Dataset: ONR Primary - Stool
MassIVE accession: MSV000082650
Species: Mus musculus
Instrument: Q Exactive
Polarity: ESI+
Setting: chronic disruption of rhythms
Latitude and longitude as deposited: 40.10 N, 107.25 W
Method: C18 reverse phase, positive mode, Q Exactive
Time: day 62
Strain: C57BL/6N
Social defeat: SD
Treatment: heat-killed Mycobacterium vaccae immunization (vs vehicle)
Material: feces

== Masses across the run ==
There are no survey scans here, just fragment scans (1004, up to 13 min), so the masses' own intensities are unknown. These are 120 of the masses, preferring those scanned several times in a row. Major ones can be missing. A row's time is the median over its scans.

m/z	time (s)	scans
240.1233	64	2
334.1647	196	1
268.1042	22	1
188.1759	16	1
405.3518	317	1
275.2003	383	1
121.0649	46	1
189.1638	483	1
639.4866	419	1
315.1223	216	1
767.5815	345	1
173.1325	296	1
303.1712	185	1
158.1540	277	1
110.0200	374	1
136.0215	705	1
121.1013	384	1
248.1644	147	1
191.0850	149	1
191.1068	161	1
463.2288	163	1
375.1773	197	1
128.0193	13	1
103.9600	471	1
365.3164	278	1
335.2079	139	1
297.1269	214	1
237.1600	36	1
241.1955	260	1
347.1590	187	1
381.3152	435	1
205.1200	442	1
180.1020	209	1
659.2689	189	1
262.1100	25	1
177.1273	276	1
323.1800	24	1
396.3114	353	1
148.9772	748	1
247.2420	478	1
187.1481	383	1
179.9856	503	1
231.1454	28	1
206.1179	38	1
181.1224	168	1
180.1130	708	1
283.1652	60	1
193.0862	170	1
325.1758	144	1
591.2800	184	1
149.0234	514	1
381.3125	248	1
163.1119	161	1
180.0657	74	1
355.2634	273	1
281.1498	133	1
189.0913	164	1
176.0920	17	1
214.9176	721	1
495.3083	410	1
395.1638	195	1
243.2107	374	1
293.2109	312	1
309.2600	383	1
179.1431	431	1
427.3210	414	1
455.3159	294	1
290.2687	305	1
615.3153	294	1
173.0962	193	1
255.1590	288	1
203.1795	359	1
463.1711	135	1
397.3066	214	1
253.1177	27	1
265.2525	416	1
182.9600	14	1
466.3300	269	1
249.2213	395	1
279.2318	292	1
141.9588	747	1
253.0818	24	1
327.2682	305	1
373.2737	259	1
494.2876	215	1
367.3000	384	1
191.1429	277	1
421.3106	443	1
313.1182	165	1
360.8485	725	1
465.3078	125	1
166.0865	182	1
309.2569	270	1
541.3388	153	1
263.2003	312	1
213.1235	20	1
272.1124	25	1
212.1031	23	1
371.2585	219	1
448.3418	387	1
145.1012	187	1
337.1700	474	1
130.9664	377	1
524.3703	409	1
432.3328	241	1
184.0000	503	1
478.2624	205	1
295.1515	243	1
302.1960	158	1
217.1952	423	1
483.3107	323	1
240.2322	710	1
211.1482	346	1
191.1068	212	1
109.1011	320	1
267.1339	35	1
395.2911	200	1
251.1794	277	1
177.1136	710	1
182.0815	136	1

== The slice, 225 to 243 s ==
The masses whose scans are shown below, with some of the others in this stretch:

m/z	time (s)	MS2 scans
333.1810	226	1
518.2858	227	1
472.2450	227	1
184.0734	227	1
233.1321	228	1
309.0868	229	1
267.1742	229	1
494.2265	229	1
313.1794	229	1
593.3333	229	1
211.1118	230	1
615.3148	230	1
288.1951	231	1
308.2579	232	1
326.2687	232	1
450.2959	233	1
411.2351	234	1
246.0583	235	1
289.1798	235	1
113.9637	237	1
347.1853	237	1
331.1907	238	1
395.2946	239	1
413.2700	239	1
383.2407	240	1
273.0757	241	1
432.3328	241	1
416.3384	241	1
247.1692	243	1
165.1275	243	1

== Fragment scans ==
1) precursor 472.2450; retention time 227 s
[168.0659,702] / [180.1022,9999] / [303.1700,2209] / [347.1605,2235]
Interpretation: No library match. Ranked ion formulas (unconfirmed): C25H34N3O6+ 0.11. Low-mass fragments fit 168.0659 C8H10NO3+.

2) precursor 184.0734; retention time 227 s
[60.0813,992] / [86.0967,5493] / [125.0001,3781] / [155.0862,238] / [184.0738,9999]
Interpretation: [M]+ of C5H15NO4P; best candidate, uncertain: Phosphocholine, C[N+](C)(C)CCOP(=O)([O-])O.
Peaks: 60.0813 C3H10N+; 86.0967 C5H12N+; 125.0001 C2H6O4P+; 184.0738 C5H15NO4P+ (precursor)
Candidates for C5H14NO4P [M]+, with the chance of each: Phosphocholine, C[N+](C)(C)CCOP(=O)([O-])O, p=0.63; other, p=0.37

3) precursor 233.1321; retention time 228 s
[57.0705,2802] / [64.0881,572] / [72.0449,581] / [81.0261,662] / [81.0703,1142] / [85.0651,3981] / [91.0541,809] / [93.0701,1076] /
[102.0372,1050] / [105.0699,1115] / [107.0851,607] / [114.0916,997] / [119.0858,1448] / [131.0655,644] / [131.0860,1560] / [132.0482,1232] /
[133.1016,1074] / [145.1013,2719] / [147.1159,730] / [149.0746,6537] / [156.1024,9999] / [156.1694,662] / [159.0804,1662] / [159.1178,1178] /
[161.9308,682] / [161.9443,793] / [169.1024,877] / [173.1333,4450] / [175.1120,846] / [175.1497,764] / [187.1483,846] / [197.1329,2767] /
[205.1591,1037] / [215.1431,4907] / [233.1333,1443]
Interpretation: Ion C10H21N2O2S+, likely [M+H]+ of C10H20N2O2S; structure open. Class: Carboxylic acids and derivatives. A better scan would help confirm this.
Peaks: 57.0705 C4H9+; 72.0449 C3H6NO+; 81.0703 C6H9+; 85.0651 C5H9O+; 91.0541 C7H7+; 93.0701 C7H9+; 102.0372 C4H8NS+; 105.0699 C8H9+; 107.0851 C8H11+; 114.0916 C6H12NO+; 119.0858 C9H11+; 131.0860 C10H11+; 132.0482 C5H10NOS+; 133.1016 C10H13+; 149.0746 C5H13N2OS+; 156.1024 C8H14NO2+; 233.1333 C10H21N2O2S+ (precursor)
Candidates for C10H20N2O2S [M+H]+, with the chance of each: CCC(C)C(=O)NCCC(=O)NCCS (in silico), p=0.14; other, p=0.86

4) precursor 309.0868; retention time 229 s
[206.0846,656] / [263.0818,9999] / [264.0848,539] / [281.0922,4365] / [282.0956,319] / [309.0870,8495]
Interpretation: Likely Flazin, O=C(O)c1cc2c([nH]c3ccccc32)c(-c2ccc(CO)o2)n1 (C17H12N2O4, [M+H]+).
Peaks: 263.0818 C16H11N2O2+; 281.0922 C16H13N2O3+; 309.0870 C17H13N2O4+ (precursor)
Candidates for C17H12N2O4 [M+H]+, with the chance of each: Flazin, O=C(O)c1cc2c([nH]c3ccccc32)c(-c2ccc(CO)o2)n1, p=0.75; other, p=0.25

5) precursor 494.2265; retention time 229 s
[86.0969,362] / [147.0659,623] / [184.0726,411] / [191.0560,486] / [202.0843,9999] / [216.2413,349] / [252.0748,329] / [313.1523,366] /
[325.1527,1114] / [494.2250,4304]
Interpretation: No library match. Ranked ion formulas (unconfirmed): C25H33N3NaO6+ 0.18.

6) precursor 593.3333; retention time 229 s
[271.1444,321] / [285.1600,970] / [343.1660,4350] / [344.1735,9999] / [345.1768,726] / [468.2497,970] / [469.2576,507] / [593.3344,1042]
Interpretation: Ion C33H45N4O6+, likely [M+H]+ of C33H44N4O6; structure open. Class: Tetrapyrroles and derivatives.
Peaks: 285.1600 C17H21N2O2+; 343.1660 C19H23N2O4+; 344.1735 C19H24N2O4+•; 468.2497 C26H34N3O5+; 593.3344 C33H45N4O6+ (precursor)
Candidates for C33H44N4O6 [M+H]+, with the chance of each: CCC1=C(C)C(Cc2[nH]c(C=C3N=C(CC4NC(=O)C(C)C4CC)C(C)=C3CCC(=O)O)c(CCC(=O)O)c2C)NC1=O (in silico), p=0.16; other, p=0.84

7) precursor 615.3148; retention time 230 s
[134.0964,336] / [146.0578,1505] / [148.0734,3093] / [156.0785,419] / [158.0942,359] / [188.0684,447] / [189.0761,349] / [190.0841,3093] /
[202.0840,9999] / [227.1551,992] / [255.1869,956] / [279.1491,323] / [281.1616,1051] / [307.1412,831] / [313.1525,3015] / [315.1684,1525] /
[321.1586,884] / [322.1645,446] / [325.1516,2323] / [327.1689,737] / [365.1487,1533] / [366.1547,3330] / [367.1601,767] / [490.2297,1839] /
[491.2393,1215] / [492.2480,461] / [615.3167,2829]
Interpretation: Comes out with scan 6, and together they fit one molecule, C33H44N4O6, as [M+H]+ there and [M+Na]+ here. [M+Na]+ of C33H44N4O6; best candidate, uncertain: Urobilinogen, CCC1=C(C)C(Cc2[nH]c(Cc3[nH]c(CC4NC(=O)C(C)=C4CC)c(C)c3CCC(=O)O)c(CCC(=O)O)c2C)NC1=O. Class: Tetrapyrroles and derivatives.
Peaks: 146.0578 C7H9NNaO+; 148.0734 C7H11NNaO+; 156.0785 C9H11NNa+; 188.0684 C9H11NNaO2+; 190.0841 C9H13NNaO2+; 202.0840 C10H13NNaO2+; 227.1551 C15H19N2+; 281.1616 C13H21N4O3+; 313.1525 C16H22N2NaO3+; 315.1684 C16H24N2NaO3+; 321.1586 C18H22N2NaO2+; 322.1645 C17H24NO5+; 327.1689 C17H24N2NaO3+; 615.3167 C33H44N4NaO6+ (precursor)
Candidates for C33H44N4O6 [M+Na]+, with the chance of each: Urobilinogen, CCC1=C(C)C(Cc2[nH]c(Cc3[nH]c(CC4NC(=O)C(C)=C4CC)c(C)c3CCC(=O)O)c(CCC(=O)O)c2C)NC1=O, p=0.63; CCC1=C(C)C(Cc2[nH]c(Cc3[nH]c(CC4NC(=O)C(CC)=C4C)c(C)c3CCC(=O)O)c(CCC(=O)O)c2C)NC1=O, p=0.04; other, p=0.33

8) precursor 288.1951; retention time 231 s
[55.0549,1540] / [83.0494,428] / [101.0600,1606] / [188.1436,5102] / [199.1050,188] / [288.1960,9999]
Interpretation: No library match. Ranked ion formulas (unconfirmed): C18H26NO2+ 0.48. Low-mass fragments fit 101.0600 C5H9O2+, 83.0494 C5H7O+, 55.0549 C4H7+.

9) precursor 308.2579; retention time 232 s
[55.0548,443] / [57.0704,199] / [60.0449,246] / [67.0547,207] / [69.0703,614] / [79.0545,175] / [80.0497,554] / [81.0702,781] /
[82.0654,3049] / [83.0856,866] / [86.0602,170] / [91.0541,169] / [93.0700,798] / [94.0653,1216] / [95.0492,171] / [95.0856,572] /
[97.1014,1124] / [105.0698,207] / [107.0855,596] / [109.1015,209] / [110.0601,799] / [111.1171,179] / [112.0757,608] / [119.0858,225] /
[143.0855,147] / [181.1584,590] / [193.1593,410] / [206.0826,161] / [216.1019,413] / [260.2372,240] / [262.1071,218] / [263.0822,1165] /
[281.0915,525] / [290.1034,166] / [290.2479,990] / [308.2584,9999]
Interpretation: Composition C19H34NO2+; not identified further. A better scan would help confirm this.
Peaks: 55.0548 C4H7+; 57.0704 C4H9+; 60.0449 C2H6NO+; 67.0547 C5H7+; 69.0703 C5H9+; 79.0545 C6H7+; 80.0497 C5H6N+; 81.0702 C6H9+; 82.0654 C5H8N+; 83.0856 C6H11+; 86.0602 C4H8NO+; 91.0541 C7H7+; 93.0700 C7H9+; 94.0653 C6H8N+; 95.0492 C6H7O+; 95.0856 C7H11+; 97.1014 C7H13+; 105.0698 C8H9+; 107.0855 C8H11+; 109.1015 C8H13+; 110.0601 C6H8NO+; 111.1171 C8H15+; 112.0757 C6H10NO+; 119.0858 C9H11+; 143.0855 C11H11+; 181.1584 C12H21O+; 193.1593 C13H21O+; 260.2372 C18H30N+; 290.2479 C19H32NO+; 308.2584 C19H34NO2+ (precursor)
Candidates for C19H33NO2 [M+H]+, with the chance of each: CCC=C(C)C(O)CC(C)C=C1CN2CCCC2C(C)(O)C1, p=0.13; 3-methyl-4-tridecyl-1H-pyrrole-2-carboxylic acid, CCCCCCCCCCCCCc1c[nH]c(C(=O)O)c1C, p=0.07; COC(C(C)C(C)C(O)C1=CCC(C)C=C1)C1CCCN1C, p=0.06; other, p=0.74

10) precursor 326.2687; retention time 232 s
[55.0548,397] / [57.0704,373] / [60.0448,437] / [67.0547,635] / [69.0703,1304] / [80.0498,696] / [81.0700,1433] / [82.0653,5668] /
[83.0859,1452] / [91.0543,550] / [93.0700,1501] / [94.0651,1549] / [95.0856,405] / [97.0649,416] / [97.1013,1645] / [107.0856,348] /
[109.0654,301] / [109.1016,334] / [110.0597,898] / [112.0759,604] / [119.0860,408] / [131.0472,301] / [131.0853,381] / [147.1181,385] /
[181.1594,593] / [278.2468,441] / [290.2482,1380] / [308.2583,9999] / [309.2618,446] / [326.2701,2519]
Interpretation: Tentatively the lipid SPB 19:3;O3 (C19H35NO3, [M+H]+).
Peaks: 60.0448 C2H6NO+; 67.0547 C5H7+; 69.0703 C5H9+; 80.0498 C5H6N+; 81.0700 C6H9+; 82.0653 C5H8N+; 83.0859 C6H11+; 91.0543 C7H7+; 93.0700 C7H9+; 94.0651 C6H8N+; 95.0856 C7H11+; 97.0649 C6H9O+; 97.1013 C7H13+; 110.0597 C6H8NO+; 112.0759 C6H10NO+; 119.0860 C9H11+; 181.1594 C12H21O+; 290.2482 C19H32NO+; 308.2583 C19H34NO2+; 326.2701 C19H36NO3+ (precursor)

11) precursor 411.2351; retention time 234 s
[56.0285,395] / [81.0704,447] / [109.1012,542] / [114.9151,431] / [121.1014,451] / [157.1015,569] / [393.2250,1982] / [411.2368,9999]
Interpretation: Best ion formula, uncertain: C20H36NaO7+.
Peaks: 81.0704 C6H9+; 109.1012 C8H13+; 121.1014 C9H13+; 157.1015 C12H13+; 393.2250 C20H34NaO6+; 411.2368 C20H36NaO7+ (precursor)

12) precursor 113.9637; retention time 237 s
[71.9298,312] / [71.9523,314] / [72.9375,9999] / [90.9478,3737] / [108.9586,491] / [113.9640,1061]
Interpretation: Reads as iron adduct ion (FeC2H4NO+).

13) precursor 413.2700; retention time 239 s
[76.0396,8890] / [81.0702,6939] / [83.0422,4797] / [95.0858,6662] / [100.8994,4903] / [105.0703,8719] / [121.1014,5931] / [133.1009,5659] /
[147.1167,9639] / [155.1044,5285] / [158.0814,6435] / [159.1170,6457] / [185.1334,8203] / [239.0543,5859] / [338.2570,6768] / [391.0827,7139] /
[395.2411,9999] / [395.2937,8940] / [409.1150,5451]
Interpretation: Best ion formula, uncertain: C26H37O4+. A better scan would help confirm this.

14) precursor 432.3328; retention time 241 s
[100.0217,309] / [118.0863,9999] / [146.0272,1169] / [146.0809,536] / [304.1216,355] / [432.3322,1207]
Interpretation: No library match. Ranked ion formulas (unconfirmed): C23H46NO6+ 0.32. Low-mass fragments fit 146.0809 C6H12NO3+, 118.0863 C5H12NO2+.

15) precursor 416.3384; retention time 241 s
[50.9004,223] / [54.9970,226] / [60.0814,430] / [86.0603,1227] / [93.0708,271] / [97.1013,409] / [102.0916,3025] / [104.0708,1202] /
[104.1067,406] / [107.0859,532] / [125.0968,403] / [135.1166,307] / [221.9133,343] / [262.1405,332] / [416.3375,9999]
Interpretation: Best ion formula, uncertain: C23H46NO5+. A better scan would help confirm this.
Peaks: 60.0814 C3H10N+; 86.0603 C4H8NO+; 93.0708 C7H9+; 97.1013 C7H13+; 102.0916 C5H12NO+; 104.0708 C4H10NO2+; 104.1067 C5H14NO+; 107.0859 C8H11+; 125.0968 C8H13O+; 135.1166 C10H15+; 416.3375 C23H46NO5+ (precursor)

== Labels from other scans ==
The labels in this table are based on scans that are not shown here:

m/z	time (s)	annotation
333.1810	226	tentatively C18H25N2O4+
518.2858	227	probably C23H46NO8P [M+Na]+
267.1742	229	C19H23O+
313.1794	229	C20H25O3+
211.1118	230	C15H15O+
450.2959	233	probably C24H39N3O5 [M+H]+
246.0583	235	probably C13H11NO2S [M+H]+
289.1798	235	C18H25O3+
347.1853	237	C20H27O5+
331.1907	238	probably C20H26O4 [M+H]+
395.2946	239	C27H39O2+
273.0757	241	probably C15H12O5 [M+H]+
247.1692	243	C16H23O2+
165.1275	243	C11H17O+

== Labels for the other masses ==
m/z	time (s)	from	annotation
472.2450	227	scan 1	unlabelled
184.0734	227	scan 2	tentatively Phosphocholine, C5H15NO4P [M]+
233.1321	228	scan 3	probably C10H20N2O2S [M+H]+
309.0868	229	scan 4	likely Flazin, C17H12N2O4 [M+H]+
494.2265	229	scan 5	unlabelled
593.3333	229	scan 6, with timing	probably [M+H]+ of the molecule that gives 615.3148 (tentatively Urobilinogen)
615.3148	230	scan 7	tentatively Urobilinogen, C33H44N4O6 [M+Na]+
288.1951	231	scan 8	unlabelled
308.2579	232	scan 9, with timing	probably [M+H-H2O]+ of the molecule that gives 326.2687 (tentatively SPB 19:3;O3)
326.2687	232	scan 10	tentatively SPB 19:3;O3, C19H35NO3 [M+H]+
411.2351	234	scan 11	tentatively C20H36NaO7+
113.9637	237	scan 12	probably an iron adduct ion
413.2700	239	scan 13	tentatively C26H37O4+
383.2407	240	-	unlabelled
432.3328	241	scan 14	unlabelled
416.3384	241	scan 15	tentatively C23H46NO5+

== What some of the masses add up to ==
- At 230 s, 2 masses probably come from one molecule, tentatively Urobilinogen (C33H44N4O6): 615.3148 [M+Na]+ and 593.3333 [M+H]+.
- At 232 s, 2 masses probably come from one molecule, tentatively SPB 19:3;O3 (C19H35NO3): 326.2687 [M+H]+ and 308.2579 [M+H-H2O]+.